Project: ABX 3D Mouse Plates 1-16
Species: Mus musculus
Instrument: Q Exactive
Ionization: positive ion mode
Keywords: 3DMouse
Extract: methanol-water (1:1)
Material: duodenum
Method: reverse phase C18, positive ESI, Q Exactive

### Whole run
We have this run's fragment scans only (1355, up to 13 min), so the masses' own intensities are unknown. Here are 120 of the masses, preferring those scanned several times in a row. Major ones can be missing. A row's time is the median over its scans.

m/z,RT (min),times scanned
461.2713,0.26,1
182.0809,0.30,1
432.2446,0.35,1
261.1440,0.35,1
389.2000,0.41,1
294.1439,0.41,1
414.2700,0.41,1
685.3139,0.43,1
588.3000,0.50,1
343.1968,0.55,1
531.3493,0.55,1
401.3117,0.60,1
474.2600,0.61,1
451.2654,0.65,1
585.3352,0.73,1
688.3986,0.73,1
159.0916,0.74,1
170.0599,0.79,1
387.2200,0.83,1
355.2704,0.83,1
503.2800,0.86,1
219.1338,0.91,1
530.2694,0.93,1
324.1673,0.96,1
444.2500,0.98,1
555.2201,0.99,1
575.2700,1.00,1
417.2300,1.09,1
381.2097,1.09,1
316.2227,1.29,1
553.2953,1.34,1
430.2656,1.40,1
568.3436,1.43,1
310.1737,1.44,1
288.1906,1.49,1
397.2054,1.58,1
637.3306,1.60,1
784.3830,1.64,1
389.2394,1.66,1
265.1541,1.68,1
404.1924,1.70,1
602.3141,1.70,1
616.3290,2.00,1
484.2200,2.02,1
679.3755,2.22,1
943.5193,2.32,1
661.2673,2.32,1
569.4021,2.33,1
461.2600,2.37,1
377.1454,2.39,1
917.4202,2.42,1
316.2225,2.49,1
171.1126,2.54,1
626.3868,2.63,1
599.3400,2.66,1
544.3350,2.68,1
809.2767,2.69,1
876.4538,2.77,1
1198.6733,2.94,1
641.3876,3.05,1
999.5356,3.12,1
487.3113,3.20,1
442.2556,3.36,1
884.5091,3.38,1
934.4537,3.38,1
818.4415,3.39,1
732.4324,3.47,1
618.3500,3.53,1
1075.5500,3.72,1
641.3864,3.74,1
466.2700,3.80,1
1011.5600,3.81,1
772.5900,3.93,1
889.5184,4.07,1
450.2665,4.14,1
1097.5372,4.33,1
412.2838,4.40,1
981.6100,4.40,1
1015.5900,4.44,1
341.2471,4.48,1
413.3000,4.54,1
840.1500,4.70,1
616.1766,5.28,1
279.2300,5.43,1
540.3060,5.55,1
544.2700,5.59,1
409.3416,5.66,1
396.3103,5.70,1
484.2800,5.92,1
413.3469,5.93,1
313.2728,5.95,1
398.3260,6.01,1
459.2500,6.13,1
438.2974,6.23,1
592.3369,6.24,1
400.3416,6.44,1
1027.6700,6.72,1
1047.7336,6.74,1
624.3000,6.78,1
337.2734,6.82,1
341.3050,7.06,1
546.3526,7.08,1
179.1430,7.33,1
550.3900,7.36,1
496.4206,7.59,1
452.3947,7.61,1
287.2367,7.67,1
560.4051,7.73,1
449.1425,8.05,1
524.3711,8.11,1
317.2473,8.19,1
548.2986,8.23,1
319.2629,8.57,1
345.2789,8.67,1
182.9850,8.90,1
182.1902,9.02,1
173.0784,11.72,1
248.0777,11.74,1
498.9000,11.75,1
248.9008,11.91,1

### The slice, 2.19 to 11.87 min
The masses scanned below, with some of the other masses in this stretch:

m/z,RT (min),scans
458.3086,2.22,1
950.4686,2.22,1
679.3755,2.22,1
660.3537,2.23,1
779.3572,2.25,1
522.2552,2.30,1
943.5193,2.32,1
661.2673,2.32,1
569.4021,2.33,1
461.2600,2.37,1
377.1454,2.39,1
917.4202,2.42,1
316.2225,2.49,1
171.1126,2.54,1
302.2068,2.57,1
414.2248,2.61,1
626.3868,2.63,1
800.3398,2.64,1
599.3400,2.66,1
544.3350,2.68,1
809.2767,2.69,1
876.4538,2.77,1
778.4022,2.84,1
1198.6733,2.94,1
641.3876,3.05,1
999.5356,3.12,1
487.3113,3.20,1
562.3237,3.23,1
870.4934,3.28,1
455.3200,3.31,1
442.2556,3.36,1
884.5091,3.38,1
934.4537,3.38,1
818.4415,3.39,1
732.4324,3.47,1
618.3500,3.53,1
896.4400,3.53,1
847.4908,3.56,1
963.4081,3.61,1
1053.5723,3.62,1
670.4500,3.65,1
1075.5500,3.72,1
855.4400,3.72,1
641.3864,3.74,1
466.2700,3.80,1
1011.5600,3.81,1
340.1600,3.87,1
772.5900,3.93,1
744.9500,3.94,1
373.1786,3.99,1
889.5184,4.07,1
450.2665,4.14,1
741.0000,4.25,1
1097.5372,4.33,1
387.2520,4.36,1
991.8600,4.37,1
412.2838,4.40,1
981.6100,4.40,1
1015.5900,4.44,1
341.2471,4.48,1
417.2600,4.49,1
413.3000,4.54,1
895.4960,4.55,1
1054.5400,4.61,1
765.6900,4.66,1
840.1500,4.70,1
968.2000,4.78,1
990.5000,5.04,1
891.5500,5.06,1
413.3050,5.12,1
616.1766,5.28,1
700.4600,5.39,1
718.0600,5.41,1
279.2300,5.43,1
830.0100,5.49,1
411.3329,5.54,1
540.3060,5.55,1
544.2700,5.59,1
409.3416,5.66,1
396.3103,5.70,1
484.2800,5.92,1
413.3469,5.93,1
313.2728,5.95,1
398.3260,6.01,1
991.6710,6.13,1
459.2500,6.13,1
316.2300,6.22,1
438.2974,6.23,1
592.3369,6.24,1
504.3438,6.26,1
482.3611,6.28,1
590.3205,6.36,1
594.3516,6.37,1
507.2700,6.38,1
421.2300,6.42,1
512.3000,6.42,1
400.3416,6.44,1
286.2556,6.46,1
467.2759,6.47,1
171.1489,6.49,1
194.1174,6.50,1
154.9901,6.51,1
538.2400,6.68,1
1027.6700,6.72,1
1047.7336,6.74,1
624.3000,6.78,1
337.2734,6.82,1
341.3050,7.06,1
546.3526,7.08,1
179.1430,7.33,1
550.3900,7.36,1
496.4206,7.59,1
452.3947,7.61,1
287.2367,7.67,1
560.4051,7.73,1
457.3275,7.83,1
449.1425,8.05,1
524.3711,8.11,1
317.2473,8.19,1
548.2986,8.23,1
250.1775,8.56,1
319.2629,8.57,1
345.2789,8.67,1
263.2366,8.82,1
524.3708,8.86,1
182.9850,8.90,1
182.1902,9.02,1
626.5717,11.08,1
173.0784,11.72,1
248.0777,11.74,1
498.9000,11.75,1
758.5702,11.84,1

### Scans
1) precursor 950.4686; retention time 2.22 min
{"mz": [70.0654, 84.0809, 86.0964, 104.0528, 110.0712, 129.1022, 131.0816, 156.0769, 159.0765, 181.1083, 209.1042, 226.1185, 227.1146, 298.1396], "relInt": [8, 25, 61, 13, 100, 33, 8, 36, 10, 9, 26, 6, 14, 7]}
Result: Small ions: 159.0765 C6H11N2O3+, 156.0769 C6H10N3O2+, 131.0816 C5H11N2O2+, 110.0712 C5H8N3+, 86.0964 C5H12N+, 84.0809 C5H10N+, 70.0654 C4H8N+. Commonly read as 110.0712 (histidine immonium), 86.0964 (leucine or isoleucine immonium), 84.0809 (lysine or pipecolate immonium), though other structures fit.

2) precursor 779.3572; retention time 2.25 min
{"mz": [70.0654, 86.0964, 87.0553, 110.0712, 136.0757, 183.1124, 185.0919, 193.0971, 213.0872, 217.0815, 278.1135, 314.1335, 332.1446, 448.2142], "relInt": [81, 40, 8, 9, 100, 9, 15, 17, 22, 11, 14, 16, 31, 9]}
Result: Likely formula C34H50N8O13 ([M+H]+, ion C34H51N8O13+). (p = 0.79). Class: Polypeptides.
Annotated peaks: 70.0654 = C4H8N+; 86.0964 = C5H12N+; 87.0553 = C3H7N2O+; 110.0712 = C5H8N3+; 136.0757 = C8H10NO+; 183.1124 = C9H15N2O2+; 185.0919 = C8H13N2O3+; 193.0971 = C10H13N2O2+; 213.0872 = C9H13N2O4+; 217.0815 = C8H13N2O5+

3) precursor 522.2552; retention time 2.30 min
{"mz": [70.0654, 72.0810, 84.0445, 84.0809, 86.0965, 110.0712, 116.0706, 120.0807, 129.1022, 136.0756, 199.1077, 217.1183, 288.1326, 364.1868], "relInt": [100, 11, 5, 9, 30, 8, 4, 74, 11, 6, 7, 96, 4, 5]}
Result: Likely formula C24H35N5O8 ([M+H]+, ion C24H36N5O8+). (p = 0.98). Class: Polypeptides.
Annotated peaks: 70.0654 = C4H8N+; 72.0810 = C4H10N+; 84.0445 = C4H6NO+; 84.0809 = C5H10N+; 86.0965 = C5H12N+; 110.0712 = C5H8N3+; 120.0807 = C8H10N+; 136.0756 = C8H10NO+; 199.1077 = C9H15N2O3+; 217.1183 = C9H17N2O4+; 364.1868 = C18H26N3O5+

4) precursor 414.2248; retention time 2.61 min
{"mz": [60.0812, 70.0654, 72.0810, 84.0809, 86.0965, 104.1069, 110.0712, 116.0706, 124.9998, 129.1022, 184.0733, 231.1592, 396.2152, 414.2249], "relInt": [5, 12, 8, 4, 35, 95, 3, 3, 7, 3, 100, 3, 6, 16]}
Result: A weak lead: LPC 9:0;O, C17H36NO8P, [M+H]+. (p = 0.83).
Annotated peaks: 60.0812 = C3H10N+; 70.0654 = C4H8N+; 72.0810 = C4H10N+; 86.0965 = C5H12N+; 104.1069 = C5H14NO+; 124.9998 = C2H6O4P+; 184.0733 = C5H15NO4P+; 396.2152 = C17H35NO7P+ (loss of H2O); 414.2249 = C17H37NO8P+ precursor

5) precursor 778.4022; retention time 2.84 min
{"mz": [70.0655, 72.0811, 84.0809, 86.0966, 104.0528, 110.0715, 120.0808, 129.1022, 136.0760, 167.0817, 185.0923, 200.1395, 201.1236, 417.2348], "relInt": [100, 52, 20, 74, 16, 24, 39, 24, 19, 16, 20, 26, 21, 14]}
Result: Small ions: 167.0817 C8H11N2O2+, 136.0760 C8H10NO+, 120.0808 C8H10N+, 86.0966 C5H12N+, 84.0809 C5H10N+, 72.0811 C4H10N+, 70.0655 C4H8N+. Commonly read as 136.0760 (tyrosine immonium), 120.0808 (phenylalanine immonium), 86.0966 (leucine or isoleucine immonium), though other structures fit.

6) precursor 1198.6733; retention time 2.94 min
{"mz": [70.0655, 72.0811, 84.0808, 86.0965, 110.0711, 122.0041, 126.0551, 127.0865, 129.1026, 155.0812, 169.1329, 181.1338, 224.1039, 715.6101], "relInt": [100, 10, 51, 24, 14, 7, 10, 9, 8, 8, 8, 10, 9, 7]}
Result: Small ions: 127.0865 C6H11N2O+, 126.0551 C6H8NO2+, 110.0711 C5H8N3+, 86.0965 C5H12N+, 84.0808 C5H10N+, 72.0811 C4H10N+, 70.0655 C4H8N+. Commonly read as 86.0965 (leucine or isoleucine immonium), 84.0808 (lysine or pipecolate immonium), 70.0655 (proline immonium), though other structures fit.

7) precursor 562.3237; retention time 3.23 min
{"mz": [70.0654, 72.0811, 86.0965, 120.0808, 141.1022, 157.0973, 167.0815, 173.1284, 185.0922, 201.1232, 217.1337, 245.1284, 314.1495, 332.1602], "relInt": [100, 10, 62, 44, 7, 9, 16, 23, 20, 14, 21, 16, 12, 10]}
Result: Likely formula C28H43N5O7 ([M+H]+, ion C28H44N5O7+). (p = 0.98).
Annotated peaks: 70.0654 = C4H8N+; 72.0811 = C4H10N+; 86.0965 = C5H12N+; 120.0808 = C8H10N+; 141.1022 = C7H13N2O+; 157.0973 = C7H13N2O2+; 167.0815 = C8H11N2O2+; 173.1284 = C8H17N2O2+; 185.0922 = C8H13N2O3+; 201.1232 = C9H17N2O3+; 217.1337 = C13H17N2O+; 245.1284 = C14H17N2O2+; 314.1495 = C17H20N3O3+; 332.1602 = C17H22N3O4+
Possible structures for C28H43N5O7 [M+H]+ (probability): 0.19 CCC(C)C(NC(=O)C(CO)NC(=O)C1CCCN1C(=O)C(N)Cc1ccccc1)C(=O)NC(C(=O)O)C(C)C (in silico); 0.81 something else

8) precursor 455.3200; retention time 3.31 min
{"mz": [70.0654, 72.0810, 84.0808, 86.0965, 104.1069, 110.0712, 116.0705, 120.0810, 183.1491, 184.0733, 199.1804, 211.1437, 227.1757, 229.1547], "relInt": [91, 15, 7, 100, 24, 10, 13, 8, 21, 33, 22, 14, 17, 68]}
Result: Small ions: 120.0810 C8H10N+, 116.0705 C5H10NO2+, 110.0712 C5H8N3+, 104.1069 C5H14NO+, 86.0965 C5H12N+, 84.0808 C5H10N+, 72.0810 C4H10N+, 70.0654 C4H8N+. Commonly read as 104.1069 (choline), 70.0654 (proline immonium), though other structures fit.

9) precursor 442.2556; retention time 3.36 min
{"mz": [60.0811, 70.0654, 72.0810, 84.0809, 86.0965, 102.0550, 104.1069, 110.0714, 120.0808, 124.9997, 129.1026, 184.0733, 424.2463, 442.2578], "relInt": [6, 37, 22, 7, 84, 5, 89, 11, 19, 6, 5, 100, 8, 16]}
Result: A weak lead: LPC 11:0;O, C19H40NO8P, [M+H]+. (p = 0.57).
Annotated peaks: 60.0811 = C3H10N+; 70.0654 = C4H8N+; 72.0810 = C4H10N+; 84.0809 = C5H10N+; 86.0965 = C5H12N+; 102.0550 = C4H8NO2+; 104.1069 = C5H14NO+; 120.0808 = C8H10N+; 124.9997 = C2H6O4P+; 184.0733 = C5H15NO4P+; 424.2463 = C19H39NO7P+ (loss of H2O); 442.2578 = C19H41NO8P+ precursor

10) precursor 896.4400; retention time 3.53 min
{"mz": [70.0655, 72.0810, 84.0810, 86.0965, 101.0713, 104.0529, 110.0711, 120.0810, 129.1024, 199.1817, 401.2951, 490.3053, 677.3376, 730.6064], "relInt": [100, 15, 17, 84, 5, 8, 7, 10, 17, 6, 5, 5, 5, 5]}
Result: Small ions: 120.0810 C8H10N+, 110.0711 C5H8N3+, 101.0713 C4H9N2O+, 86.0965 C5H12N+, 84.0810 C5H10N+, 72.0810 C4H10N+, 70.0655 C4H8N+. Commonly read as 86.0965 (leucine or isoleucine immonium), 84.0810 (lysine or pipecolate immonium), 70.0655 (proline immonium), though other structures fit.

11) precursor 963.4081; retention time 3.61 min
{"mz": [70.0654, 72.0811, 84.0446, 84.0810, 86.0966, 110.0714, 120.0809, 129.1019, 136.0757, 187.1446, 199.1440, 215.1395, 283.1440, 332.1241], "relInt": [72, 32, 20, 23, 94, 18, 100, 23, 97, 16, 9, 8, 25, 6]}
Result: Likely formula C46H58N8O15 ([M+H]+, ion C46H59N8O15+). (p = 0.94). Class: Polypeptides.
Annotated peaks: 70.0654 = C4H8N+; 72.0811 = C4H10N+; 84.0446 = C4H6NO+; 84.0810 = C5H10N+; 86.0966 = C5H12N+; 110.0714 = C5H8N3+; 120.0809 = C8H10N+; 136.0757 = C8H10NO+; 187.1446 = C9H19N2O2+; 199.1440 = C10H19N2O2+; 215.1395 = C10H19N2O3+; 283.1440 = C17H19N2O2+

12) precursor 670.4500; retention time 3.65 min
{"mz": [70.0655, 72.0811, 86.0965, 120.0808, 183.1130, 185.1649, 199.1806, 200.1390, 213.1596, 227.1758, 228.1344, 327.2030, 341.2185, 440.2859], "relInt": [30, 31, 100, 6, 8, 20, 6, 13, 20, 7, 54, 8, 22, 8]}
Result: Small ions: 120.0808 C8H10N+, 86.0965 C5H12N+, 72.0811 C4H10N+, 70.0655 C4H8N+. Commonly read as 70.0655 (proline immonium), though other structures fit.

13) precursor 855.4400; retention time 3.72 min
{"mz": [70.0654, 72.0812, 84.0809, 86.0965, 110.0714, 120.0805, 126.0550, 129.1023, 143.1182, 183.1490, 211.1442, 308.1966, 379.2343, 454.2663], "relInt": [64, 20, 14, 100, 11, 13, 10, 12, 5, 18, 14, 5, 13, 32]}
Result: Ion formula probably C45H59N8O9+. (p = 0.52).
Annotated peaks: 70.0654 = C4H8N+; 72.0812 = C4H10N+; 84.0809 = C5H10N+; 86.0965 = C5H12N+; 110.0714 = C5H8N3+; 120.0805 = C8H10N+; 126.0550 = C6H8NO2+; 143.1182 = C7H15N2O+; 183.1490 = C10H19N2O+; 211.1442 = C11H19N2O2+; 308.1966 = C16H26N3O3+; 454.2663 = C21H36N5O6+

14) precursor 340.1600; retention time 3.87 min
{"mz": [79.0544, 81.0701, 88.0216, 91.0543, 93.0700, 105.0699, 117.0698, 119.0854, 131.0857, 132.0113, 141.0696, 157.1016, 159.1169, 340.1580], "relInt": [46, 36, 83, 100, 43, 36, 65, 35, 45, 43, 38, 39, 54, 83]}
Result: Small ions: 157.1016 C12H13+, 131.0857 C10H11+, 119.0854 C9H11+, 117.0698 C9H9+, 105.0699 C8H9+, 93.0700 C7H9+, 91.0543 C7H7+, 81.0701 C6H9+, 79.0544 C6H7+. Commonly read as 91.0543 (benzyl or tropylium), though other structures fit. Tentative formulas, best first: C14H30NO4S2+, score 0.18.

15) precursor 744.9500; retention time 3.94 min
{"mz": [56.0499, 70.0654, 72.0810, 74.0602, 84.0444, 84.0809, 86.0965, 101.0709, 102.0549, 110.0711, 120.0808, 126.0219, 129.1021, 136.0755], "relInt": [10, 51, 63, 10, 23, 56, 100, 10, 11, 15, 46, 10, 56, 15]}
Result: Small ions: 120.0808 C8H10N+, 110.0711 C5H8N3+, 102.0549 C4H8NO2+, 101.0709 C4H9N2O+, 86.0965 C5H12N+, 84.0809 C5H10N+, 84.0444 C4H6NO+, 74.0602 C3H8NO+, 72.0810 C4H10N+, 70.0654 C4H8N+, 56.0499 C3H6N+. Commonly read as 120.0808 (phenylalanine immonium), 86.0965 (leucine or isoleucine immonium), 84.0809 (lysine or pipecolate immonium), though other structures fit.

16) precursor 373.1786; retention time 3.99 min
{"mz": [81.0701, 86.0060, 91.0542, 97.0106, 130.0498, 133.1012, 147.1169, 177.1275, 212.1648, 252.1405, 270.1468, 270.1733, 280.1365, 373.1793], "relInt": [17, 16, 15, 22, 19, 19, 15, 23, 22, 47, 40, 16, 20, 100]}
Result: Tentative formulas, best first: C17H29N2O5S+, score 0.65. Top candidate: [M+H]+ of C17H28N2O5S. Under C17H29N2O5S+: assigned product ions: 280.1365 C15H22NO2S+, 252.1405 C14H22NOS+, 212.1648 C12H22NO2+, 177.1275 C12H17O+, 147.1169 C11H15+, 133.1012 C10H13+, 130.0498 C5H8NO3+, 97.0106 C5H5S+, 91.0542 C7H7+, 86.0060 C3H4NS+, 81.0701 C6H9+.

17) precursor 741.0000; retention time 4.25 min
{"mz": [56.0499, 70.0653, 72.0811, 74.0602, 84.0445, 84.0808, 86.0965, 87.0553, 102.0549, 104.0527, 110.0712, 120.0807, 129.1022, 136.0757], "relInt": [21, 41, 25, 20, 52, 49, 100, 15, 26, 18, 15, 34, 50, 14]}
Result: Small ions: 136.0757 C8H10NO+, 120.0807 C8H10N+, 110.0712 C5H8N3+, 102.0549 C4H8NO2+, 87.0553 C3H7N2O+, 86.0965 C5H12N+, 84.0808 C5H10N+, 84.0445 C4H6NO+, 74.0602 C3H8NO+, 72.0811 C4H10N+, 70.0653 C4H8N+, 56.0499 C3H6N+. Commonly read as 120.0807 (phenylalanine immonium), 86.0965 (leucine or isoleucine immonium), 84.0808 (lysine or pipecolate immonium), though other structures fit.

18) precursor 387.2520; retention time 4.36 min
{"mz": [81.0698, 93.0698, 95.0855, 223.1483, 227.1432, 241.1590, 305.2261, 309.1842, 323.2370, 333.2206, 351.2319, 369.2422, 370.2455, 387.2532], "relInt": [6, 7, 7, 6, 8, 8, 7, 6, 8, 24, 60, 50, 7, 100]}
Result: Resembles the [M+H-H2O]+ spectrum of Dehydrocholic acid (CC(CCC(=O)O)C1CCC2C3C(=O)CC4CC(=O)CCC4(C)C3CC(=O)C12C, m/z 385.2373); the precursor differs by +H2. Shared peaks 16, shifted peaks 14. Ion formula C24H35O4+. The scaffold is a hypothesis.
Annotated peaks: 93.0698 = C7H9+; 95.0855 = C7H11+; 223.1483 = C17H19+; 227.1432 = C16H19O+; 241.1590 = C17H21O+; 305.2261 = C23H29+; 309.1842 = C21H25O2+; 323.2370 = C23H31O+ (loss of CH2O2 + H2O); 333.2206 = C24H29O+ (loss of 3 H2O); 351.2319 = C24H31O2+ (loss of 2 H2O); 369.2422 = C24H33O3+ (loss of H2O); 387.2532 = C24H35O4+ precursor

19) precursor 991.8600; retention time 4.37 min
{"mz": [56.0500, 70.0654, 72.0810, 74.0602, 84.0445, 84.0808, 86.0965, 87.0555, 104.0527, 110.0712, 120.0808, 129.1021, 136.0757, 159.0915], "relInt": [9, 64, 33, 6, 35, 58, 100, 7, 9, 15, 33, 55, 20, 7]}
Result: Small ions: 159.0915 C10H11N2+, 136.0757 C8H10NO+, 120.0808 C8H10N+, 110.0712 C5H8N3+, 87.0555 C3H7N2O+, 86.0965 C5H12N+, 84.0808 C5H10N+, 84.0445 C4H6NO+, 74.0602 C3H8NO+, 72.0810 C4H10N+, 70.0654 C4H8N+, 56.0500 C3H6N+. Commonly read as 136.0757 (tyrosine immonium), 120.0808 (phenylalanine immonium), 110.0712 (histidine immonium), though other structures fit.

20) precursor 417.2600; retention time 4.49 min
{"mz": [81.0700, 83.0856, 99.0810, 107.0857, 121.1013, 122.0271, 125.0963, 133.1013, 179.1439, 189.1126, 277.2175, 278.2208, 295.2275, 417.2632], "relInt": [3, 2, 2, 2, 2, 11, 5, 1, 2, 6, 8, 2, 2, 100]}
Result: Small ions: 133.1013 C10H13+, 125.0963 C8H13O+, 121.1013 C9H13+, 107.0857 C8H11+, 99.0810 C6H11O+, 83.0856 C6H11+, 81.0700 C6H9+.

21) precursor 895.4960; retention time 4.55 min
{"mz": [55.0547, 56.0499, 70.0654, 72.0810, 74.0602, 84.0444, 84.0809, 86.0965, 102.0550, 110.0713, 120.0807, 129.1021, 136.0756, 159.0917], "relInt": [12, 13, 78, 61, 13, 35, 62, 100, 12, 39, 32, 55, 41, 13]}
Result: Small ions: 159.0917 C10H11N2+, 136.0756 C8H10NO+, 120.0807 C8H10N+, 110.0713 C5H8N3+, 102.0550 C4H8NO2+, 86.0965 C5H12N+, 84.0809 C5H10N+, 84.0444 C4H6NO+, 74.0602 C3H8NO+, 72.0810 C4H10N+, 70.0654 C4H8N+, 56.0499 C3H6N+, 55.0547 C4H7+. Commonly read as 136.0756 (tyrosine immonium), 120.0807 (phenylalanine immonium), 110.0713 (histidine immonium), though other structures fit.

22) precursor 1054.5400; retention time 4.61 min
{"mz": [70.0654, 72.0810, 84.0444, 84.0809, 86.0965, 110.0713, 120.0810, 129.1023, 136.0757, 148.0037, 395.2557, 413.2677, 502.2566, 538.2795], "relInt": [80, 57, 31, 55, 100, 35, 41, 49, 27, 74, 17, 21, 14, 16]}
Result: Small ions: 136.0757 C8H10NO+, 120.0810 C8H10N+, 110.0713 C5H8N3+, 86.0965 C5H12N+, 84.0809 C5H10N+, 84.0444 C4H6NO+, 72.0810 C4H10N+, 70.0654 C4H8N+. Commonly read as 136.0757 (tyrosine immonium), 120.0810 (phenylalanine immonium), 110.0713 (histidine immonium), though other structures fit.

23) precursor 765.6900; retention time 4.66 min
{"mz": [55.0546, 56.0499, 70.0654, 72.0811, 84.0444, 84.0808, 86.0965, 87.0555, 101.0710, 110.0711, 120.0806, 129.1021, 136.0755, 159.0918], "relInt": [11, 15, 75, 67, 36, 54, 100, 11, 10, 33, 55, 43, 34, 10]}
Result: Small ions: 159.0918 C10H11N2+, 136.0755 C8H10NO+, 120.0806 C8H10N+, 110.0711 C5H8N3+, 101.0710 C4H9N2O+, 87.0555 C3H7N2O+, 86.0965 C5H12N+, 84.0808 C5H10N+, 84.0444 C4H6NO+, 72.0811 C4H10N+, 70.0654 C4H8N+, 56.0499 C3H6N+, 55.0546 C4H7+. Commonly read as 136.0755 (tyrosine immonium), 120.0806 (phenylalanine immonium), 110.0711 (histidine immonium), though other structures fit.

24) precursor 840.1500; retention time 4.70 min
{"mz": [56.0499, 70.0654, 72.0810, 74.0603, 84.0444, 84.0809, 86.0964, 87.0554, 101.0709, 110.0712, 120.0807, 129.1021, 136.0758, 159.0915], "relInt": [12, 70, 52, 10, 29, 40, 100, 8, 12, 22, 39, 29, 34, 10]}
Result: Small ions: 159.0915 C10H11N2+, 136.0758 C8H10NO+, 120.0807 C8H10N+, 110.0712 C5H8N3+, 101.0709 C4H9N2O+, 87.0554 C3H7N2O+, 86.0964 C5H12N+, 84.0809 C5H10N+, 84.0444 C4H6NO+, 74.0603 C3H8NO+, 72.0810 C4H10N+, 70.0654 C4H8N+, 56.0499 C3H6N+. Commonly read as 136.0758 (tyrosine immonium), 120.0807 (phenylalanine immonium), 110.0712 (histidine immonium), though other structures fit.

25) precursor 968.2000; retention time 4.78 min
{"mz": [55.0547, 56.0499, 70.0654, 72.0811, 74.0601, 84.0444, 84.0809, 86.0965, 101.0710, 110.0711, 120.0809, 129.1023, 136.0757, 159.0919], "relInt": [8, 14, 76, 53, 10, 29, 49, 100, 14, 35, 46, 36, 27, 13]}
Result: Small ions: 159.0919 C10H11N2+, 136.0757 C8H10NO+, 120.0809 C8H10N+, 110.0711 C5H8N3+, 101.0710 C4H9N2O+, 86.0965 C5H12N+, 84.0809 C5H10N+, 84.0444 C4H6NO+, 74.0601 C3H8NO+, 72.0811 C4H10N+, 70.0654 C4H8N+, 56.0499 C3H6N+, 55.0547 C4H7+. Commonly read as 136.0757 (tyrosine immonium), 120.0809 (phenylalanine immonium), 110.0711 (histidine immonium), though other structures fit.

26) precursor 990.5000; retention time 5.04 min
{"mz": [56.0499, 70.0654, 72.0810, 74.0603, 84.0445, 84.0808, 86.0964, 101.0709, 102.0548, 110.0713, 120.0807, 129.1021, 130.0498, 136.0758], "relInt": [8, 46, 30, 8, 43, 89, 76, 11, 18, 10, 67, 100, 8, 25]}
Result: Small ions: 136.0758 C8H10NO+, 130.0498 C5H8NO3+, 120.0807 C8H10N+, 110.0713 C5H8N3+, 102.0548 C4H8NO2+, 101.0709 C4H9N2O+, 86.0964 C5H12N+, 84.0808 C5H10N+, 84.0445 C4H6NO+, 74.0603 C3H8NO+, 72.0810 C4H10N+, 70.0654 C4H8N+, 56.0499 C3H6N+. Commonly read as 136.0758 (tyrosine immonium), 120.0807 (phenylalanine immonium), 86.0964 (leucine or isoleucine immonium), though other structures fit.

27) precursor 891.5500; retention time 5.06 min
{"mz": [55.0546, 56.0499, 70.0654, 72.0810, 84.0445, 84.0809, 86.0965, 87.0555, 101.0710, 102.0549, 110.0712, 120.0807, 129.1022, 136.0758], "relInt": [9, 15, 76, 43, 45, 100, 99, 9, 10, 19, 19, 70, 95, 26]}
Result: Small ions: 136.0758 C8H10NO+, 120.0807 C8H10N+, 110.0712 C5H8N3+, 102.0549 C4H8NO2+, 101.0710 C4H9N2O+, 87.0555 C3H7N2O+, 86.0965 C5H12N+, 84.0809 C5H10N+, 84.0445 C4H6NO+, 72.0810 C4H10N+, 70.0654 C4H8N+, 56.0499 C3H6N+, 55.0546 C4H7+. Commonly read as 136.0758 (tyrosine immonium), 120.0807 (phenylalanine immonium), 110.0712 (histidine immonium), though other structures fit.

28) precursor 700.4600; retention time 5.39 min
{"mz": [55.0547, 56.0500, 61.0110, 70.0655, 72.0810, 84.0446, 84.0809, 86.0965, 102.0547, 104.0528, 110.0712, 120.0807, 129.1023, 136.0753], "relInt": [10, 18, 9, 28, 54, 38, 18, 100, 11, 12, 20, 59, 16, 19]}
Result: Small ions: 120.0807 C8H10N+, 110.0712 C5H8N3+, 102.0547 C4H8NO2+, 86.0965 C5H12N+, 84.0809 C5H10N+, 84.0446 C4H6NO+, 72.0810 C4H10N+, 70.0655 C4H8N+, 56.0500 C3H6N+, 55.0547 C4H7+. Commonly read as 120.0807 (phenylalanine immonium), 110.0712 (histidine immonium), 86.0965 (leucine or isoleucine immonium), though other structures fit.

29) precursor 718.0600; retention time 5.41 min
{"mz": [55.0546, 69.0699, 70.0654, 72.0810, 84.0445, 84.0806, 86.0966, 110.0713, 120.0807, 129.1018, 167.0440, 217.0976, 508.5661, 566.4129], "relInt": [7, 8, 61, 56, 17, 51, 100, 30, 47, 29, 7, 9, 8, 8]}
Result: Small ions: 120.0807 C8H10N+, 110.0713 C5H8N3+, 86.0966 C5H12N+, 84.0806 C5H10N+, 84.0445 C4H6NO+, 72.0810 C4H10N+, 70.0654 C4H8N+, 69.0699 C5H9+, 55.0546 C4H7+. Commonly read as 120.0807 (phenylalanine immonium), 110.0713 (histidine immonium), 86.0966 (leucine or isoleucine immonium), though other structures fit.

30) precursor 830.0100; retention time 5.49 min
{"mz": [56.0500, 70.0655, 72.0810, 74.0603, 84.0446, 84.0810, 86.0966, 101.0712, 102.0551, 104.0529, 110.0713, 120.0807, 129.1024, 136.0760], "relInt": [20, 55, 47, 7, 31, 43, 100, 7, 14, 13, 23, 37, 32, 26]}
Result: Small ions: 136.0760 C8H10NO+, 120.0807 C8H10N+, 110.0713 C5H8N3+, 102.0551 C4H8NO2+, 101.0712 C4H9N2O+, 86.0966 C5H12N+, 84.0810 C5H10N+, 84.0446 C4H6NO+, 74.0603 C3H8NO+, 72.0810 C4H10N+, 70.0655 C4H8N+, 56.0500 C3H6N+. Commonly read as 136.0760 (tyrosine immonium), 120.0807 (phenylalanine immonium), 110.0713 (histidine immonium), though other structures fit.

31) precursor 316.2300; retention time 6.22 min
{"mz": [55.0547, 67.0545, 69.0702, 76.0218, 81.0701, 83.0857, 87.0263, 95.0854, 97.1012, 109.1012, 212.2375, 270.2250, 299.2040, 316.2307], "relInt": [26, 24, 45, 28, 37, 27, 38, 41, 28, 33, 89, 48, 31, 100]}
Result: Likely formula C17H33NO2S ([M+H]+, ion C17H34NO2S+). (p = 0.97). Class: Carboxylic acids and derivatives.
Annotated peaks: 55.0547 = C4H7+; 67.0545 = C5H7+; 69.0702 = C5H9+; 76.0218 = C2H6NS+; 81.0701 = C6H9+; 83.0857 = C6H11+; 87.0263 = C4H7S+; 95.0854 = C7H11+; 97.1012 = C7H13+; 109.1012 = C8H13+; 212.2375 = C14H30N+; 270.2250 = C16H32NS+ (loss of CH2O2); 299.2040 = C17H31O2S+ (loss of NH3); 316.2307 = C17H34NO2S+ precursor
Possible structures for C17H33NO2S [M+H]+ (probability): 0.42 2-tridecyl-1,3-thiazolidine-4-carboxylic acid, CCCCCCCCCCCCCC1NC(C(=O)O)CS1; 0.58 something else

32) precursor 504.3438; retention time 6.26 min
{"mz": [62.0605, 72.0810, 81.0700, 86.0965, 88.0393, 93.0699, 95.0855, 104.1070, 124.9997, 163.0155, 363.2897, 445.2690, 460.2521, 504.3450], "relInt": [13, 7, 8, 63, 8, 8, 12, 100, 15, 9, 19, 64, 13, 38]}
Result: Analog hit: LPC O-16:1 | [M+Na]+ | delta +2.0157 | +H2. 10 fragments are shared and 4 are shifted. That gives C24H52NO6P ([M+Na]+). The scaffold is a hypothesis.
Annotated peaks: 81.0700 = C6H9+; 86.0965 = C5H12N+; 93.0699 = C7H9+; 95.0855 = C7H11+; 104.1070 = C5H14NO+; 363.2897 = C23H39O3+; 445.2690 = C21H43NaO6P+ (loss of C3H9N); 504.3450 = C24H52NNaO6P+ precursor

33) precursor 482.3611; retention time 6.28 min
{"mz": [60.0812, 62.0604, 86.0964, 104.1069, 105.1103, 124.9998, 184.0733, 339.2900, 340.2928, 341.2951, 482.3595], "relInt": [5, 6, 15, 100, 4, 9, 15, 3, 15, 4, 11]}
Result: Elutes with scan 32, and the two masses fit one molecule, C24H52NO6P, as [M+Na]+ there and [M+H]+ here. [M+H]+ of LPC O-16:0, C24H52NO6P; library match, given at the level the spectrum supports.
Annotated peaks: 60.0812 = C3H10N+; 86.0964 = C5H12N+; 104.1069 = C5H14NO+; 124.9998 = C2H6O4P+; 184.0733 = C5H15NO4P+; 482.3595 = C24H53NO6P+ precursor

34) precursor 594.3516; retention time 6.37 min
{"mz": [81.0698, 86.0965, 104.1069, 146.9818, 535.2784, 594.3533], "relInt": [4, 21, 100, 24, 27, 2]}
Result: A weak lead: LPC 22:4, C30H54NO7P, [M+Na]+. (p = 0.62).
Annotated peaks: 81.0698 = C6H9+; 86.0965 = C5H12N+; 104.1069 = C5H14NO+; 146.9818 = C2H5NaO4P+; 535.2784 = C27H45NaO7P+ (loss of C3H9N); 594.3533 = C30H54NNaO7P+ precursor

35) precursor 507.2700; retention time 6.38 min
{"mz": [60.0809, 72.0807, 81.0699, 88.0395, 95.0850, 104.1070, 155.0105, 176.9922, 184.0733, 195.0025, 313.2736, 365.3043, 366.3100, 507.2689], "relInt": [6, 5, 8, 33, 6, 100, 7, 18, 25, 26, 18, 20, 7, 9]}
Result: Ion formula probably C22H45NaO9P+. A better scan would help confirm this. Some main peaks are unassigned, so the spectrum may be mixed.

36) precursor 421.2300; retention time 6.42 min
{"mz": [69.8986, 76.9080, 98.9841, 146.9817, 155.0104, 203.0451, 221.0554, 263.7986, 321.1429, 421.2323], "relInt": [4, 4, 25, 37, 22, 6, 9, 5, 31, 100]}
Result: Likely Tri(butoxyethyl)phosphate, CCCCOCCOP(=O)(OCCOCCCC)OCCOCCCC (C18H39O7P, [M+Na]+). (p = 0.84). Class: Organic phosphoric acids and derivatives.
Annotated peaks: 146.9817 = C2H5NaO4P+; 203.0451 = C6H13NaO4P+; 221.0554 = C6H15NaO5P+; 321.1429 = C12H27NaO6P+; 421.2323 = C18H39NaO7P+ precursor
Possible structures for C18H39O7P [M+Na]+ (probability): 0.84 Tri(butoxyethyl)phosphate, CCCCOCCOP(=O)(OCCOCCCC)OCCOCCCC; 0.03 tris[2-(2-methylpropoxy)ethyl] phosphate, CC(C)COCCOP(=O)(OCCOCC(C)C)OCCOCC(C)C; 0.13 something else

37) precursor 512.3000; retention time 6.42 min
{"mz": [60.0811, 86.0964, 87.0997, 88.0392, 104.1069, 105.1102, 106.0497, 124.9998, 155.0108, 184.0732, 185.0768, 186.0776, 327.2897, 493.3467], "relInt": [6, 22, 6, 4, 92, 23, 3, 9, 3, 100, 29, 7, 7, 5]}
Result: A weak lead: LPS 17:0, C23H46NO9P, [M+H]+. (p = 0.61).
Annotated peaks: 60.0811 = C3H10N+; 86.0964 = C5H12N+; 88.0392 = C3H6NO2+; 104.1069 = C5H14NO+; 124.9998 = C2H6O4P+; 184.0732 = C5H15NO4P+; 327.2897 = C20H39O3+

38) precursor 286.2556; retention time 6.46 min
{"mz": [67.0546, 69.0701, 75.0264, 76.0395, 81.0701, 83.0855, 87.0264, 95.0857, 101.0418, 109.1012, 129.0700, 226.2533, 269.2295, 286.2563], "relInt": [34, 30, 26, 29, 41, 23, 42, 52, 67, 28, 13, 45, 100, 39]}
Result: Likely formula C17H35NS ([M+H]+, ion C17H36NS+). (p = 0.77).
Annotated peaks: 67.0546 = C5H7+; 69.0701 = C5H9+; 75.0264 = C3H7S+; 81.0701 = C6H9+; 83.0855 = C6H11+; 87.0264 = C4H7S+; 95.0857 = C7H11+; 101.0418 = C5H9S+; 109.1012 = C8H13+; 226.2533 = C15H32N+ (loss of C2H4S); 269.2295 = C17H33S+ (loss of NH3); 286.2563 = C17H36NS+ precursor
Possible structures for C17H35NS [M+H]+ (probability): 0.17 CCCCCCCCCCCCCCC1NCCS1 (in silico); 0.05 2-tridecylthiomorpholine, CCCCCCCCCCCCCC1CNCCS1; 0.78 something else

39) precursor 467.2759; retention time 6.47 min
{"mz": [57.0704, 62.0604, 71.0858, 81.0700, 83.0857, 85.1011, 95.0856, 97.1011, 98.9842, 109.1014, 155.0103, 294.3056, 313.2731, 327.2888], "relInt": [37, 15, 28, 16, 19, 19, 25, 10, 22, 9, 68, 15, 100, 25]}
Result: Ion formula probably C22H44O8P+. (p = 0.68).
Annotated peaks: 57.0704 = C4H9+; 71.0858 = C5H11+; 81.0700 = C6H9+; 83.0857 = C6H11+; 85.1011 = C6H13+; 95.0856 = C7H11+; 97.1011 = C7H13+; 98.9842 = H4O4P+; 109.1014 = C8H13+; 155.0103 = C3H8O5P+; 313.2731 = C19H37O3+; 327.2888 = C20H39O3+

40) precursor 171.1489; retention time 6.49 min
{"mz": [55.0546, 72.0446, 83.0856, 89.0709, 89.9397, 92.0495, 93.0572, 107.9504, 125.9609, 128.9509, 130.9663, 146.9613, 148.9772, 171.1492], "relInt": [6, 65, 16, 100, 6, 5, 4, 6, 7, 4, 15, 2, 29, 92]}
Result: [M+H]+ of C9H18N2O; best candidate, uncertain: 3-Cyclohexyl-1,1-dimethylurea, CN(C)C(=O)NC1CCCCC1. (p = 0.58).
Annotated peaks: 55.0546 = C4H7+; 72.0446 = C3H6NO+ (loss of C6H13N); 83.0856 = C6H11+ (loss of C3H8N2O); 89.0709 = C3H9N2O+ (loss of C6H10); 92.0495 = C6H6N+; 171.1492 = C9H19N2O+ precursor
Possible structures for C9H18N2O [M+H]+ (probability): 0.58 3-Cyclohexyl-1,1-dimethylurea, CN(C)C(=O)NC1CCCCC1; 0.42 something else

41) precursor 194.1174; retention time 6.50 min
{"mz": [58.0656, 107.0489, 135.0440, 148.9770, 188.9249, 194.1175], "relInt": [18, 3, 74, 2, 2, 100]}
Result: [M]+ of C11H16NO2; best candidate, uncertain: (4-carboxyphenyl)methyl-trimethylazanium, C[N+](C)(C)Cc1ccc(C(=O)O)cc1. (p = 0.58).
Annotated peaks: 58.0656 = C3H8N+; 107.0489 = C7H7O+ (loss of C4H9NO); 135.0440 = C8H7O2+ (loss of C3H9N); 194.1175 = C11H16NO2+ precursor
Possible structures for C11H16NO2 [M]+ (probability): 0.58 (4-carboxyphenyl)methyl-trimethylazanium, C[N+](C)(C)Cc1ccc(C(=O)O)cc1; 0.06 (3-carboxyphenyl)methyl-trimethylazanium, C[N+](C)(C)Cc1cccc(C(=O)O)c1; 0.36 something else

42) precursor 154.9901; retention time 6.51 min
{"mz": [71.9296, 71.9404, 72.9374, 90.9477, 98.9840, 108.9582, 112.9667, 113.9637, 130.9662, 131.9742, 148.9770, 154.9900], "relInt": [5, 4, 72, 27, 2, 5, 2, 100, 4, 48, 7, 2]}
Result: Likely inorganic or metal-containing ion. (p = 0.80)

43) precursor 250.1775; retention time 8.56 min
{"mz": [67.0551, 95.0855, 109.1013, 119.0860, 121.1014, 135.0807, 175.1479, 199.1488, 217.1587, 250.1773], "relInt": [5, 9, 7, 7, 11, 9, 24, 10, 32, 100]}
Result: Small ions: 109.1013 C8H13+, 95.0855 C7H11+.

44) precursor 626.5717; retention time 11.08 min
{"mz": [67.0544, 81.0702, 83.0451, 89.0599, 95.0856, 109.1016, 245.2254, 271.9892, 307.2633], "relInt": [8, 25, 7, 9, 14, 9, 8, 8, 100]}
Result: Likely formula C38H72O5 ([M+NH4]+, ion C38H76NO5+). (p = 0.77).
Annotated peaks: 67.0544 = C5H7+; 81.0702 = C6H9+; 95.0856 = C7H11+; 109.1016 = C8H13+; 245.2254 = C18H29+; 307.2633 = C20H35O2+
Possible structures for C38H72O5 [M+NH4]+ (probability): 0.16 CCCCCC=CCC=CCCCCCCCC(=O)OCCOCCOCCOCCCCCCCCCCCCCC (in silico); 0.84 something else

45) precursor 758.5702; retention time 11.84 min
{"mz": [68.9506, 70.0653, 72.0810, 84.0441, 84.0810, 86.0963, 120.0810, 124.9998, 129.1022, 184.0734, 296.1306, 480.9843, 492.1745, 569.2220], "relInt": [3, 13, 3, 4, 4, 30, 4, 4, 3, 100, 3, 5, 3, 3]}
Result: Level 3: PC 34:2 | C42H80NO8P | [M+H]+. Only the total of carbons and double bonds is known.
Annotated peaks: 70.0653 = C4H8N+; 84.0810 = C5H10N+; 86.0963 = C5H12N+; 184.0734 = C5H15NO4P+

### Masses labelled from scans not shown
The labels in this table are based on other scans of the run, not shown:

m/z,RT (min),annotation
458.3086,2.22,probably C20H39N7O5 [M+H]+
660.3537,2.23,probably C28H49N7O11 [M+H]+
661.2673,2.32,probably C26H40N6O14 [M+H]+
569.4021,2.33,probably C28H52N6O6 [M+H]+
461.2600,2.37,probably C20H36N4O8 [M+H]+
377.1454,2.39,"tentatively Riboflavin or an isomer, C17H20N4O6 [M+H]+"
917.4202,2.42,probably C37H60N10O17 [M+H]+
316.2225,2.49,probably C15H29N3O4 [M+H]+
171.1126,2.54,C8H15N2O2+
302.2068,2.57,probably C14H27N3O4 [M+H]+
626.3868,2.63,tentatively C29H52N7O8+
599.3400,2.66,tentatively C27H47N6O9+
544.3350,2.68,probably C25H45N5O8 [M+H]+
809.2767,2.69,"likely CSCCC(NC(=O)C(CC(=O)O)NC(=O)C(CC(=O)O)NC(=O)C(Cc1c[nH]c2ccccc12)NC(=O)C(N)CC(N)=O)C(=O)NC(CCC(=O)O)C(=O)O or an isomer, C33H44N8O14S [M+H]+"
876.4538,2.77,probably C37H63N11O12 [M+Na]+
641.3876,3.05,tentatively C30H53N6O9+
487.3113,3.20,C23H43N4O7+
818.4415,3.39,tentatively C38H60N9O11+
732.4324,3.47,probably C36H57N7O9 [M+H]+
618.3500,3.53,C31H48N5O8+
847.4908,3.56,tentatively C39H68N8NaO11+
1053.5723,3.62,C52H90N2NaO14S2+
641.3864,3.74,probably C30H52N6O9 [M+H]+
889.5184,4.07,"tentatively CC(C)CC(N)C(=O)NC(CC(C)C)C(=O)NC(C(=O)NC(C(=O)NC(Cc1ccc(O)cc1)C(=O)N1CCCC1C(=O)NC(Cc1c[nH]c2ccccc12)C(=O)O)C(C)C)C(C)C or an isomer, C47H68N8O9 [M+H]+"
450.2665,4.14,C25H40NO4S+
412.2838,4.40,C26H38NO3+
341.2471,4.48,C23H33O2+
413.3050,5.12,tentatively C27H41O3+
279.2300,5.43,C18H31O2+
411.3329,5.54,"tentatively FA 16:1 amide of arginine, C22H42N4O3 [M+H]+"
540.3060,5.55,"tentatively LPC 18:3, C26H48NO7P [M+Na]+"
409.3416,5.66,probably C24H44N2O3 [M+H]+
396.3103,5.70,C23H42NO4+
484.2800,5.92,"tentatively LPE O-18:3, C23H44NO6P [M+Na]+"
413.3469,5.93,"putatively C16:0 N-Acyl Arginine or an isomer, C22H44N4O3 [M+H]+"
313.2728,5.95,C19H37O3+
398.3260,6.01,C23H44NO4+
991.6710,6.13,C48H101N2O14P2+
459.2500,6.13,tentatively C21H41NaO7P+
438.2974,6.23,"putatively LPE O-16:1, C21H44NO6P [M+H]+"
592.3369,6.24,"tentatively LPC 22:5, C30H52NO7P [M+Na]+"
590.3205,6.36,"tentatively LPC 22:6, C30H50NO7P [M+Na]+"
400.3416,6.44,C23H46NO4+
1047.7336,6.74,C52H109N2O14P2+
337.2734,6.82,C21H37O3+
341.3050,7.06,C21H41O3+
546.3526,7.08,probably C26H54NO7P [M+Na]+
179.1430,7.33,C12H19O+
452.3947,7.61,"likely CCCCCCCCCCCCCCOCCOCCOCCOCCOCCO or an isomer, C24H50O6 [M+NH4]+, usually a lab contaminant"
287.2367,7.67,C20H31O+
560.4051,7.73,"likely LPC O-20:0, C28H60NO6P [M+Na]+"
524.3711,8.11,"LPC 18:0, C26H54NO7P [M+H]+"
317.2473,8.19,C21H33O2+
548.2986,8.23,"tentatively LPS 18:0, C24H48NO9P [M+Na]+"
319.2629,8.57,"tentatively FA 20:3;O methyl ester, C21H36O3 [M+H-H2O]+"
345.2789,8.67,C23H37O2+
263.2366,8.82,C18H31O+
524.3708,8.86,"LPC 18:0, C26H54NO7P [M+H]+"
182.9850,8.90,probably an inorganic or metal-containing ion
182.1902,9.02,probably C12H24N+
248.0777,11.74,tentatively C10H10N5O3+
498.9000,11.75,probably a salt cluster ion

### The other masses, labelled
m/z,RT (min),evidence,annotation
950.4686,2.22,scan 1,no label
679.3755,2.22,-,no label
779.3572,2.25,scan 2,probably C34H50N8O13 [M+H]+
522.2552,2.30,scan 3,probably C24H35N5O8 [M+H]+
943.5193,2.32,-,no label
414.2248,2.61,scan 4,"tentatively LPC 9:0;O, C17H36NO8P [M+H]+"
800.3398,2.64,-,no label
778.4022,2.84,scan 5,no label
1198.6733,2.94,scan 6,no label
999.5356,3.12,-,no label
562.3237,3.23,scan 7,probably C28H43N5O7 [M+H]+
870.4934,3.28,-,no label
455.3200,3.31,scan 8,no label
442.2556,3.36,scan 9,"tentatively LPC 11:0;O, C19H40NO8P [M+H]+"
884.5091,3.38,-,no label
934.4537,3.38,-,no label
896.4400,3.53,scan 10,no label
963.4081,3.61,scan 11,probably C46H58N8O15 [M+H]+
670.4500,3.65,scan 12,no label
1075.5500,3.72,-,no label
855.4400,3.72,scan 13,tentatively C45H59N8O9+
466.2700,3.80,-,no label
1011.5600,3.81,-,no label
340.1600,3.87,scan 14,no label
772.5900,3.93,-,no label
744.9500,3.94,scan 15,no label
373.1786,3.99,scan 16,no label
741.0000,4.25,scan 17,no label
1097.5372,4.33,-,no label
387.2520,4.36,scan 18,C24H35O4+
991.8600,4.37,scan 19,no label
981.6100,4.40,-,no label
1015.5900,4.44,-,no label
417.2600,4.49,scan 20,no label
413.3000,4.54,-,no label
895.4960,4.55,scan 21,no label
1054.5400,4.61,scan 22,no label
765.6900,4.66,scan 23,no label
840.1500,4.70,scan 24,no label
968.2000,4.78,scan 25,no label
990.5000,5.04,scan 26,no label
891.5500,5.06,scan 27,no label
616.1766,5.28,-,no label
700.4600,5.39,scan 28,no label
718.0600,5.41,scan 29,no label
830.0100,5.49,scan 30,no label
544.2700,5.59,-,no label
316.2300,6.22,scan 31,probably C17H33NO2S [M+H]+
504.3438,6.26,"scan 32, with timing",probably [M+Na]+ of the molecule that gives 482.3611 (putatively LPC O-16:0)
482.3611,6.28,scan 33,"putatively LPC O-16:0, C24H52NO6P [M+H]+"
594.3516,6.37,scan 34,"tentatively LPC 22:4, C30H54NO7P [M+Na]+"
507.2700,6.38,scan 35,tentatively C22H45NaO9P+ (the spectrum may be mixed)
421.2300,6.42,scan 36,"likely Tri(butoxyethyl)phosphate, C18H39O7P [M+Na]+, usually a lab contaminant"
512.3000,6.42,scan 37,"tentatively LPS 17:0, C23H46NO9P [M+H]+"
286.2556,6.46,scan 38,probably C17H35NS [M+H]+
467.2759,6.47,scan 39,tentatively C22H44O8P+
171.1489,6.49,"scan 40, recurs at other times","tentatively 3-Cyclohexyl-1,1-dimethylurea, C9H18N2O [M+H]+ (perhaps background, or a peak's tail)"
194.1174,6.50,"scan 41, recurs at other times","tentatively (4-carboxyphenyl)methyl-trimethylazanium, C11H16NO2 [M]+, usually a lab contaminant (perhaps background, or a peak's tail)"
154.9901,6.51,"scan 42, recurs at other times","probably an inorganic or metal-containing ion (perhaps background, or a peak's tail)"
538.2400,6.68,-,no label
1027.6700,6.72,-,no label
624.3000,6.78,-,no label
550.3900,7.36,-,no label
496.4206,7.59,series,"likely an ethoxylated polymer, in a series with steps of C2H4O"
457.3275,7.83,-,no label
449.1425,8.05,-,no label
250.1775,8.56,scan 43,no label
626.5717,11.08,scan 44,probably C38H72O5 [M+NH4]+
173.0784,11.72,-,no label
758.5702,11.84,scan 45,"PC 34:2, C42H80NO8P [M+H]+"

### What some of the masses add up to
- At 6.28 min, 2 masses probably come from one molecule, putatively LPC O-16:0 (C24H52NO6P): 482.3611 [M+H]+ and 504.3438 [M+Na]+.